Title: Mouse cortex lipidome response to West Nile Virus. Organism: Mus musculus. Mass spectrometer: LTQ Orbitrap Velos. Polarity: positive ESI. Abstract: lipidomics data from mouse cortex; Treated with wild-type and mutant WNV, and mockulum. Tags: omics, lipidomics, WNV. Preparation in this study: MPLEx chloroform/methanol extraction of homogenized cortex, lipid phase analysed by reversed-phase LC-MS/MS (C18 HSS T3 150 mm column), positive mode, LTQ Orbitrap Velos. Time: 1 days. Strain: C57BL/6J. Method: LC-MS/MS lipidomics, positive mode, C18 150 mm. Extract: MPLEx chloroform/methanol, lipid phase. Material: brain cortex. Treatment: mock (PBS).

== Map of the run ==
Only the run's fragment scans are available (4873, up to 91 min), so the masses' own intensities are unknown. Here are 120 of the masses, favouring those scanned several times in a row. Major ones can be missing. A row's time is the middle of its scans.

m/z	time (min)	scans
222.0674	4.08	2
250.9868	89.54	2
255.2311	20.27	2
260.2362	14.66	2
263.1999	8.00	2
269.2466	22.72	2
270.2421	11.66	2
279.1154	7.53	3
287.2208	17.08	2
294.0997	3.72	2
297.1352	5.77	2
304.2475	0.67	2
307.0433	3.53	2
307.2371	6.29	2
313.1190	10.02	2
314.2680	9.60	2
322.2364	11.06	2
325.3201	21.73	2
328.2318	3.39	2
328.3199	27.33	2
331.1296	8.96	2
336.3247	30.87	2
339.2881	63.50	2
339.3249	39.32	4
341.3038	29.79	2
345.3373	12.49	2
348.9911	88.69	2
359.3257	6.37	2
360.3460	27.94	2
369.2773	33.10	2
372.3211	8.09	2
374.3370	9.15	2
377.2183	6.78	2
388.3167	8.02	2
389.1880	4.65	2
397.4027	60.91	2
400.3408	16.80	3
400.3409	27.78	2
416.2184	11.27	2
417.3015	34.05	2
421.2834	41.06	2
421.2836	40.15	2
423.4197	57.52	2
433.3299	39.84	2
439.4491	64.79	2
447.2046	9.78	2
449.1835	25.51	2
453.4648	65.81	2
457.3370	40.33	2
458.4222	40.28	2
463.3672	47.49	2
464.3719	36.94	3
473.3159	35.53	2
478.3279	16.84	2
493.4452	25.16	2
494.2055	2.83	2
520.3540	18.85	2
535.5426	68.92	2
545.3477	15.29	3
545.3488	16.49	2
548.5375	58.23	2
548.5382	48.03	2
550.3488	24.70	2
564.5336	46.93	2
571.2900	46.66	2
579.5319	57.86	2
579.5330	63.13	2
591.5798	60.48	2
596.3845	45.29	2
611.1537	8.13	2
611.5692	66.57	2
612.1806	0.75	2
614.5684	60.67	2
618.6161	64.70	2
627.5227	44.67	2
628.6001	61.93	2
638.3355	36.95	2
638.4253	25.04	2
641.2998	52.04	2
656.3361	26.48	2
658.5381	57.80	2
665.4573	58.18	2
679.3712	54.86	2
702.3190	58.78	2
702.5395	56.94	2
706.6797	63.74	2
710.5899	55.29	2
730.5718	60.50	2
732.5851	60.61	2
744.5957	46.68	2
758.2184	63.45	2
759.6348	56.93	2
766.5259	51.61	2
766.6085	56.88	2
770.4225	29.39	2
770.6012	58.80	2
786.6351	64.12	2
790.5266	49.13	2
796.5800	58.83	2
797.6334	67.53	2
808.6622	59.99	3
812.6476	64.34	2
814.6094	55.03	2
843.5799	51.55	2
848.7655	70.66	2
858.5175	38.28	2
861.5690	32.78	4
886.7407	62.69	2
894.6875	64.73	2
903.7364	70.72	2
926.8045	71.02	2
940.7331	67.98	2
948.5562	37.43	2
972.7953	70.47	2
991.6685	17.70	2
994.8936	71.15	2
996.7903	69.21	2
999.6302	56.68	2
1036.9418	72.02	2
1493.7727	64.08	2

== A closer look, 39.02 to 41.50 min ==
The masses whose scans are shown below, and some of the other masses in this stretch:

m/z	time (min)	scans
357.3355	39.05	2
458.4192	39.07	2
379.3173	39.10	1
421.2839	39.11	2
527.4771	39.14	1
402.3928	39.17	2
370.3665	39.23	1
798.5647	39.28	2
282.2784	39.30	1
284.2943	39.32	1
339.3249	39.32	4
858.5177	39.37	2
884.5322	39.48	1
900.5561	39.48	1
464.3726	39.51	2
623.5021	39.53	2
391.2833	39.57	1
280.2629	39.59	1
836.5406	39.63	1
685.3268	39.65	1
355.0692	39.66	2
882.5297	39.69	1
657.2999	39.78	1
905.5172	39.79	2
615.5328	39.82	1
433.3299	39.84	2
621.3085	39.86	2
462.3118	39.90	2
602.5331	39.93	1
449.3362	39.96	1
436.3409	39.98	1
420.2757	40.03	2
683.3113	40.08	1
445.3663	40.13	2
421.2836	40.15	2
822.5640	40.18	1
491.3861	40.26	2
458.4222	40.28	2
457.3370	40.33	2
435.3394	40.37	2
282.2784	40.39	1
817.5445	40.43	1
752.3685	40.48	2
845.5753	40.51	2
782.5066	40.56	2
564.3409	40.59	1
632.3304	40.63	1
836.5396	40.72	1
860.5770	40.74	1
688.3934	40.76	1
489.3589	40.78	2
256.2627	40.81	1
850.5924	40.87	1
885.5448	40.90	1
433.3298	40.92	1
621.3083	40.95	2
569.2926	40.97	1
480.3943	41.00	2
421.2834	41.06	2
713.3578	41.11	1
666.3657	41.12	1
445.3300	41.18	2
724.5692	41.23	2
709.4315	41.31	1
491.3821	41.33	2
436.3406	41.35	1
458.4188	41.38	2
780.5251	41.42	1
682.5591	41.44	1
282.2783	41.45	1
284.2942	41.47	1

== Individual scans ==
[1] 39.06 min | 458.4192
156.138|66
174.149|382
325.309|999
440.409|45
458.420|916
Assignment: Ion C27H56NO4+, likely [M+H]+ of C27H55NO4; structure open. (p = 0.94). Class: Fatty Acyls.
Fragment ions: 156.138 C9H18NO+; 174.149 C9H20NO2+; 325.309 C21H41O2+; 440.409 C27H54NO3+ (loss of H2O); 458.420 C27H56NO4+ precursor
Chance of each structure for C27H55NO4 [M+H]+: CCCCCCCCCCCCCCCCCC(=O)OC(C)CN(CC(C)O)CC(C)O (in silico) 10%; none of these 90%

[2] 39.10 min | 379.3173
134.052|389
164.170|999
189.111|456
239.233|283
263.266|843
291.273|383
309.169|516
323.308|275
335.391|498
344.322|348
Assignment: Unknown.

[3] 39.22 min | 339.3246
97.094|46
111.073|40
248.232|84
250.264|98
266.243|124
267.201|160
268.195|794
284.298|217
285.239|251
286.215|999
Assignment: Tentative composition C22H43O2+. Much of the strong signal is not assigned to this ion.

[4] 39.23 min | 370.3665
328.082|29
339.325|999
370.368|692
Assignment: Tentative composition C23H48NO2+. (p = 0.79).
Fragment ions: 339.325 C22H43O2+ (loss of CH5N); 370.368 C23H48NO2+ precursor

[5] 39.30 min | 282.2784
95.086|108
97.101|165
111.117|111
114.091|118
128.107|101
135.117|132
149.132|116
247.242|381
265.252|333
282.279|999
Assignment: Tentatively the lipid FA 18:1 amide (C18H35NO, [M+H]+). (p = 0.53).
Fragment ions: 95.086 C7H11+; 97.101 C7H13+; 111.117 C8H15+; 114.091 C6H12NO+; 128.107 C7H14NO+; 135.117 C10H15+; 149.132 C11H17+; 247.242 C18H31+ (loss of H2O + NH3); 265.252 C18H33O+ (loss of NH3); 282.279 C18H36NO+ precursor

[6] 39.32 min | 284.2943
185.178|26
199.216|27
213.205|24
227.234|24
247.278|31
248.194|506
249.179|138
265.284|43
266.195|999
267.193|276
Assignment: Tentative composition C18H38NO+. A better scan would help confirm this. Much of the strong signal is not assigned to this ion.

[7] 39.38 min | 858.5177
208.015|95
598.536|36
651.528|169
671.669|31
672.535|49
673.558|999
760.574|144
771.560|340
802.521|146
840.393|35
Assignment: Ion C46H78NNaO10P+, likely [M+Na]+ of C46H78NO10P; structure open. (p = 0.90) Class: Glycerophospholipids. A better scan would help confirm this.

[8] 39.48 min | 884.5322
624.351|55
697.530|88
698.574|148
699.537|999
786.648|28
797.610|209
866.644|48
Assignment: Tentatively the lipid PI 38:6 (C47H79O13P, [M+H]+). The selected precursor is its M+1 isotope peak. (p = 0.56)

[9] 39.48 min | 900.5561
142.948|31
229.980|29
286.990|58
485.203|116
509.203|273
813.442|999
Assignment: Tentative composition C47H83NO13P+. This ion alone may not settle the call.

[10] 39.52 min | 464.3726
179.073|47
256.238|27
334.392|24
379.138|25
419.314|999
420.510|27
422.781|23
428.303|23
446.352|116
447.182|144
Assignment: Ion formula C28H50NO4+; adduct and structure open. A better scan would help confirm this. (p = 0.94).
Fragment ions: 419.314 C26H43O4+ (loss of C2H7N)
Chance of each structure for C28H46O4 [M+NH4]+: Didecyl phthalate, CCCCCCCCCCOC(=O)c1ccccc1C(=O)OCCCCCCCCCC 24%; none of these 76%

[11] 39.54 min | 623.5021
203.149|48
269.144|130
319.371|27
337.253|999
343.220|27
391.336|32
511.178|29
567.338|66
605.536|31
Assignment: Ion C41H67O4+, likely [M+H-H2O]+ of C41H68O5; structure open. (p = 0.86). Class: Glycerolipids. A better scan would help confirm this.
Fragment ions: 337.253 C24H33O+

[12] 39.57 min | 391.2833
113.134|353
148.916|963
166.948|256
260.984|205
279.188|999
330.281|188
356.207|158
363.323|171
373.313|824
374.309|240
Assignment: Tentative composition C24H39O4+. A better scan would help confirm this. Much of the strong signal is not assigned to this ion.

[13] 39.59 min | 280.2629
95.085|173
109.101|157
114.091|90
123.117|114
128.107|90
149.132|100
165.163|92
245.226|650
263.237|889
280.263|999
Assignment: Likely the lipid FA 18:2 amide (C18H33NO, [M+H]+). (p = 0.81).
Fragment ions: 95.085 C7H11+; 109.101 C8H13+; 114.091 C6H12NO+; 123.117 C9H15+; 128.107 C7H14NO+; 149.132 C11H17+; 165.163 C12H21+; 245.226 C18H29+ (loss of H2O + NH3); 263.237 C18H31O+ (loss of NH3); 280.263 C18H34NO+ precursor

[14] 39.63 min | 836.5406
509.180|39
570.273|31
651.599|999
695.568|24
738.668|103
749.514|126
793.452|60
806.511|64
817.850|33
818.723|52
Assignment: Ion formula C46H79NO10P+; adduct and structure open. A better scan would help confirm this.

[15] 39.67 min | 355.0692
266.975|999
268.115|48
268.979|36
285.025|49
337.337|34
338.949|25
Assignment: Likely inorganic or metal-containing ion. (p = 0.80)

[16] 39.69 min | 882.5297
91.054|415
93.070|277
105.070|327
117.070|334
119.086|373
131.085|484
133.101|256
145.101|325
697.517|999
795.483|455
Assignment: Fragments are those of a phosphatidylserine. Mass fits PS 44:11, C50H76NO10P, as [M+H]+.
Fragment ions: 91.054 C7H7+; 93.070 C7H9+; 105.070 C8H9+; 117.070 C9H9+; 119.086 C9H11+; 131.085 C10H11+; 133.101 C10H13+; 145.101 C11H13+

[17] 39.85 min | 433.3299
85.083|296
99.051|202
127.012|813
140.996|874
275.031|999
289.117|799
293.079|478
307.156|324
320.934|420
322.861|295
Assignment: Tentative composition C27H45O4+. This ion alone may not settle the call. Much of the strong signal is not assigned to this ion.

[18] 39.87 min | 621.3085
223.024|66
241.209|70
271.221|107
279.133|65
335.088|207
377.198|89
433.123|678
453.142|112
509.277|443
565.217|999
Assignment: Ion formula C33H51O7P2+; adduct and structure open. A better scan would help confirm this.

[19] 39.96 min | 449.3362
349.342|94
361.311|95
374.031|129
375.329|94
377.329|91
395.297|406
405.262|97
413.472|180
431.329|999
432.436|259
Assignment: Tentative composition C26H45N2O4+.

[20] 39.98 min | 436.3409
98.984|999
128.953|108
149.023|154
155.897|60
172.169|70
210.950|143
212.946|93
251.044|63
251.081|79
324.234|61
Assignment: Tentative composition C26H46NO4+. Much of the strong signal is not assigned to this ion.

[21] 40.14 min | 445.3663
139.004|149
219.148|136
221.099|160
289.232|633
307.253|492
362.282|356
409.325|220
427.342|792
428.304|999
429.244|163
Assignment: Tentative composition C29H49O3+. A better scan would help confirm this. Much of the strong signal is not assigned to this ion.

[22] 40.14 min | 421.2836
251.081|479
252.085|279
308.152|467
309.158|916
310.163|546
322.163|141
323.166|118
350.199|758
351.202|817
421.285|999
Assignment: Ion formula C27H37N2O2+; adduct and structure open. A better scan would help confirm this.

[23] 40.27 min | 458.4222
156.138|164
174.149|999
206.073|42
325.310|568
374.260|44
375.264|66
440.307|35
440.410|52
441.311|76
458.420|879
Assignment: By mass alone: 174.149 C9H20NO2+, 156.138 C9H18NO+.

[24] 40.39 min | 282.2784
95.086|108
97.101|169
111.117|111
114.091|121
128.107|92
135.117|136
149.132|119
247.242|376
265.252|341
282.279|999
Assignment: Tentatively the lipid FA 18:1 amide (C18H35NO, [M+H]+). (p = 0.50).
Fragment ions: 95.086 C7H11+; 97.101 C7H13+; 111.117 C8H15+; 114.091 C6H12NO+; 128.107 C7H14NO+; 135.117 C10H15+; 149.132 C11H17+; 247.242 C18H31+ (loss of H2O + NH3); 265.252 C18H33O+ (loss of NH3); 282.279 C18H36NO+ precursor

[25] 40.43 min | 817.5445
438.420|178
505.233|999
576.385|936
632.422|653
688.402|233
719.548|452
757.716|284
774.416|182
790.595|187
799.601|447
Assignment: Tentative composition C48H73N4O7+. This ion alone may not settle the call. (p = 0.71).
Fragment ions: 438.420 C32H54+•; 505.233 C29H33N2O6+; 576.385 C31H52N4O6+•; 719.548 C44H71N4O4+ (loss of C4H2O3)

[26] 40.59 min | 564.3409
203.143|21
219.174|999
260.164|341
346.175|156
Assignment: Formula candidates: C33H46N3O5+, score 0.45.

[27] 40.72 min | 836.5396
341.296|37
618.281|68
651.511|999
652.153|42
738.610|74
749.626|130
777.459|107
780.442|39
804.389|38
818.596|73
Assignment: Ion formula C46H79NO10P+; adduct and structure open. A better scan would help confirm this. (p = 0.97).
Fragment ions: 651.511 C39H72O5P+

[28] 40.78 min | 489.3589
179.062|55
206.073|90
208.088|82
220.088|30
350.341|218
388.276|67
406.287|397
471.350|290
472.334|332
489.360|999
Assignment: Losses from the precursor: NH3 to 472.334, H2O to 471.350. Formula candidates: C30H50ClN2O+, score 0.27.

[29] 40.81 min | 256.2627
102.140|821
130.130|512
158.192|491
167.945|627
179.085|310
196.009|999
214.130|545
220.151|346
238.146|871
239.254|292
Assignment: Tentative composition C16H34NO+. A better scan would help confirm this. Much of the strong signal is not assigned to this ion.

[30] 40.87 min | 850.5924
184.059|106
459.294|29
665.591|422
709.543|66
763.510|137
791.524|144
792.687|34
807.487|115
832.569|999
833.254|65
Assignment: Tentative composition C48H85NO9P+. A better scan would help confirm this.

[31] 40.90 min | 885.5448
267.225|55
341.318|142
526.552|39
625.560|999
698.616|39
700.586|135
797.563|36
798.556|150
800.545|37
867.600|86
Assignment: Tentative composition C47H82O13P+. A better scan would help confirm this.

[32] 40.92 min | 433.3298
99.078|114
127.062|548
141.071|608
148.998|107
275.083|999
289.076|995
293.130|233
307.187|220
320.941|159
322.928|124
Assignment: Tentative composition C27H45O4+. This ion alone may not settle the call. Much of the strong signal is not assigned to this ion.

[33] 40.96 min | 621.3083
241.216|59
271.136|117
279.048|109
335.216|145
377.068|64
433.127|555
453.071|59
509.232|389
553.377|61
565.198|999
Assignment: Ion formula C33H51O7P2+; adduct and structure open. A better scan would help confirm this.

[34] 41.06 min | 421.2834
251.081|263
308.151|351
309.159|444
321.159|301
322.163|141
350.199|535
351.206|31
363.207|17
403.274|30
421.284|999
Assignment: Ion C27H37N2O2+, likely [M+H]+ of C27H36N2O2; structure open. (p = 1.00).
Fragment ions: 251.081 C15H11N2O2+; 308.151 C19H20N2O2+•; 309.159 C19H21N2O2+; 321.159 C20H21N2O2+; 350.199 C22H26N2O2+•; 351.206 C22H27N2O2+ (loss of C5H10); 403.274 C27H35N2O+ (loss of H2O); 421.284 C27H37N2O2+ precursor
Chance of each structure for C27H36N2O2 [M+H]+: CCCCCCCCNc1ccc(NCCCCC)c2c1C(=O)c1ccccc1C2=O (in silico) 14%; 1-(2-ethylhexylamino)-4-(pentylamino)anthracene-9,10-dione, CCCCCNc1ccc(NCC(CC)CCCC)c2c1C(=O)c1ccccc1C2=O 6%; CCCCC(CC)CNc1ccc(NCCC(C)C)c2c1C(=O)c1ccccc1C2=O 4%; none of these 76%

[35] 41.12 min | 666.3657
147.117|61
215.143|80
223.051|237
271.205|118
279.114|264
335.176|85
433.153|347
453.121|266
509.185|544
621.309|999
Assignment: Losses from the precursor: C2H7N to 621.309. By mass alone: 147.117 C11H15+.

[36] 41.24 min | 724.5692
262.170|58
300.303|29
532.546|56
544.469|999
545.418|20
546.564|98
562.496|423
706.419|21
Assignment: Tentatively the lipid HexCer 36:3;O2 (C42H77NO8, [M+H]+). A better scan would help confirm this. (p = 0.59).
Fragment ions: 532.546 C36H70NO+; 562.496 C39H64NO+

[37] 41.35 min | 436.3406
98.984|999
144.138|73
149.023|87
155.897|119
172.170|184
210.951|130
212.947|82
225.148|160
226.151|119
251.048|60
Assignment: By mass alone: 172.170 C10H22NO+, 144.138 C8H18NO+.

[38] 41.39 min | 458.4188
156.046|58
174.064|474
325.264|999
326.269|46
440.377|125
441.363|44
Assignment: Ion formula C27H56NO4+; adduct and structure open. A better scan would help confirm this. Much of the strong signal is not assigned to this ion.

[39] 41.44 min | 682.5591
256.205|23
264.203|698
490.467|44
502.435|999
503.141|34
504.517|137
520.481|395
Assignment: Ion formula C40H76NO7+; adduct and structure open. A better scan would help confirm this.

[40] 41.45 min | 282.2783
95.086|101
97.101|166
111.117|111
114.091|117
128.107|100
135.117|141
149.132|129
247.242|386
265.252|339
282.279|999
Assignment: Tentatively the lipid FA 18:1 amide (C18H35NO, [M+H]+). (p = 0.53).
Fragment ions: 95.086 C7H11+; 97.101 C7H13+; 111.117 C8H15+; 114.091 C6H12NO+; 128.107 C7H14NO+; 135.117 C10H15+; 149.132 C11H17+; 247.242 C18H31+ (loss of H2O + NH3); 265.252 C18H33O+ (loss of NH3); 282.279 C18H36NO+ precursor

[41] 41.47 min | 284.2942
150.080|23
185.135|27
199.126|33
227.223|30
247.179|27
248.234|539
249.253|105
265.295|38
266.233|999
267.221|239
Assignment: Tentative composition C18H38NO+. A better scan would help confirm this. Much of the strong signal is not assigned to this ion.

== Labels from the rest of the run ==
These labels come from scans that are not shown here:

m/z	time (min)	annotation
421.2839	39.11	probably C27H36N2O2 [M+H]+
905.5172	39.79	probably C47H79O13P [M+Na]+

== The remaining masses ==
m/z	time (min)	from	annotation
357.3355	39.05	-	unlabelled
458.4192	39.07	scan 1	probably C27H55NO4 [M+H]+
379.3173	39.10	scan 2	unlabelled
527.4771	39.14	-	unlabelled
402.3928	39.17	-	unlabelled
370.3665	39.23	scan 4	tentatively C23H48NO2+
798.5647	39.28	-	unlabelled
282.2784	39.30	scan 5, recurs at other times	tentatively FA 18:1 amide, C18H35NO [M+H]+, usually a lab contaminant (perhaps background, or a peak's tail)
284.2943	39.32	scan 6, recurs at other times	tentatively C18H38NO+ (the spectrum may be mixed) (perhaps background, or a peak's tail)
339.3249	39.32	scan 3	tentatively C22H43O2+ (the spectrum may be mixed)
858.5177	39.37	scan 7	probably C46H78NO10P [M+Na]+
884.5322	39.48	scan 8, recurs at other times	perhaps an isotope peak of C47H80O13P+ (perhaps background, or a peak's tail)
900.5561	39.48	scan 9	tentatively C47H83NO13P+
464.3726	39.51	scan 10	probably C28H50NO4+
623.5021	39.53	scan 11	probably C41H68O5 [M+H-H2O]+
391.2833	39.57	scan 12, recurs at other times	tentatively C24H39O4+ (the spectrum may be mixed) (perhaps background, or a peak's tail)
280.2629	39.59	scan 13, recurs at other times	likely FA 18:2 amide, C18H33NO [M+H]+ (perhaps background, or a peak's tail)
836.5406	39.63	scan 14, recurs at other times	probably C46H79NO10P+ (perhaps background, or a peak's tail)
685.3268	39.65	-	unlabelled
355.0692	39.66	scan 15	probably an inorganic or metal-containing ion
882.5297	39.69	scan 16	PS 44:11, C50H76NO10P [M+H]+
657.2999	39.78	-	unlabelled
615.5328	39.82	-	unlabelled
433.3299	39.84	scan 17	tentatively C27H45O4+ (the spectrum may be mixed)
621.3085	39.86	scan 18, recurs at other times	probably C33H51O7P2+ (perhaps background, or a peak's tail)
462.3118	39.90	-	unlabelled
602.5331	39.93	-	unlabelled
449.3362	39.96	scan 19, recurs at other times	tentatively C26H45N2O4+ (perhaps background, or a peak's tail)
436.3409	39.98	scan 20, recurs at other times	tentatively C26H46NO4+ (the spectrum may be mixed) (perhaps background, or a peak's tail)
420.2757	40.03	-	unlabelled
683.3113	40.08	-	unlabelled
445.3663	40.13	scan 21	tentatively C29H49O3+ (the spectrum may be mixed)
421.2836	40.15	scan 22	probably C27H37N2O2+
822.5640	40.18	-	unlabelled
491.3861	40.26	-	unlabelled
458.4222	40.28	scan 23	unlabelled
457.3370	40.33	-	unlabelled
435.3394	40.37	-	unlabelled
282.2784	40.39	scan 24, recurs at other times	tentatively FA 18:1 amide, C18H35NO [M+H]+, usually a lab contaminant (perhaps background, or a peak's tail)
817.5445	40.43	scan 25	tentatively C48H73N4O7+
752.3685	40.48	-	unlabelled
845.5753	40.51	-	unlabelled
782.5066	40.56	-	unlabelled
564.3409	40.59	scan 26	unlabelled
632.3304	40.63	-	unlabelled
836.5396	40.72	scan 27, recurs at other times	probably C46H79NO10P+ (perhaps background, or a peak's tail)
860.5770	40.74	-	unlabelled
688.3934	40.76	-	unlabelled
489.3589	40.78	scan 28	unlabelled
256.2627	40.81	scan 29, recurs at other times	tentatively C16H34NO+ (the spectrum may be mixed) (perhaps background, or a peak's tail)
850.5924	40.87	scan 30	tentatively C48H85NO9P+
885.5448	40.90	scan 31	tentatively C47H82O13P+
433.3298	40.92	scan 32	tentatively C27H45O4+ (the spectrum may be mixed)
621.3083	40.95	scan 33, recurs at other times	probably C33H51O7P2+ (perhaps background, or a peak's tail)
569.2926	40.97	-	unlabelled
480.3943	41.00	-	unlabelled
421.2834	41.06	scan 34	probably C27H36N2O2 [M+H]+
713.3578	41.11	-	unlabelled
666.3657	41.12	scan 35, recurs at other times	unlabelled (perhaps background, or a peak's tail)
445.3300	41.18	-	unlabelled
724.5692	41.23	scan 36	tentatively HexCer 36:3;O2, C42H77NO8 [M+H]+
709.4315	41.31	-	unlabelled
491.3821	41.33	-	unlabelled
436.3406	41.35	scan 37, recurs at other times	unlabelled (perhaps background, or a peak's tail)
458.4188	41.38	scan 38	probably C27H56NO4+ (the spectrum may be mixed)
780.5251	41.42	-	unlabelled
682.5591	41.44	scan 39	probably C40H76NO7+
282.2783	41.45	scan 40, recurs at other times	tentatively FA 18:1 amide, C18H35NO [M+H]+, usually a lab contaminant (perhaps background, or a peak's tail)
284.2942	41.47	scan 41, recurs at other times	tentatively C18H38NO+ (the spectrum may be mixed) (perhaps background, or a peak's tail)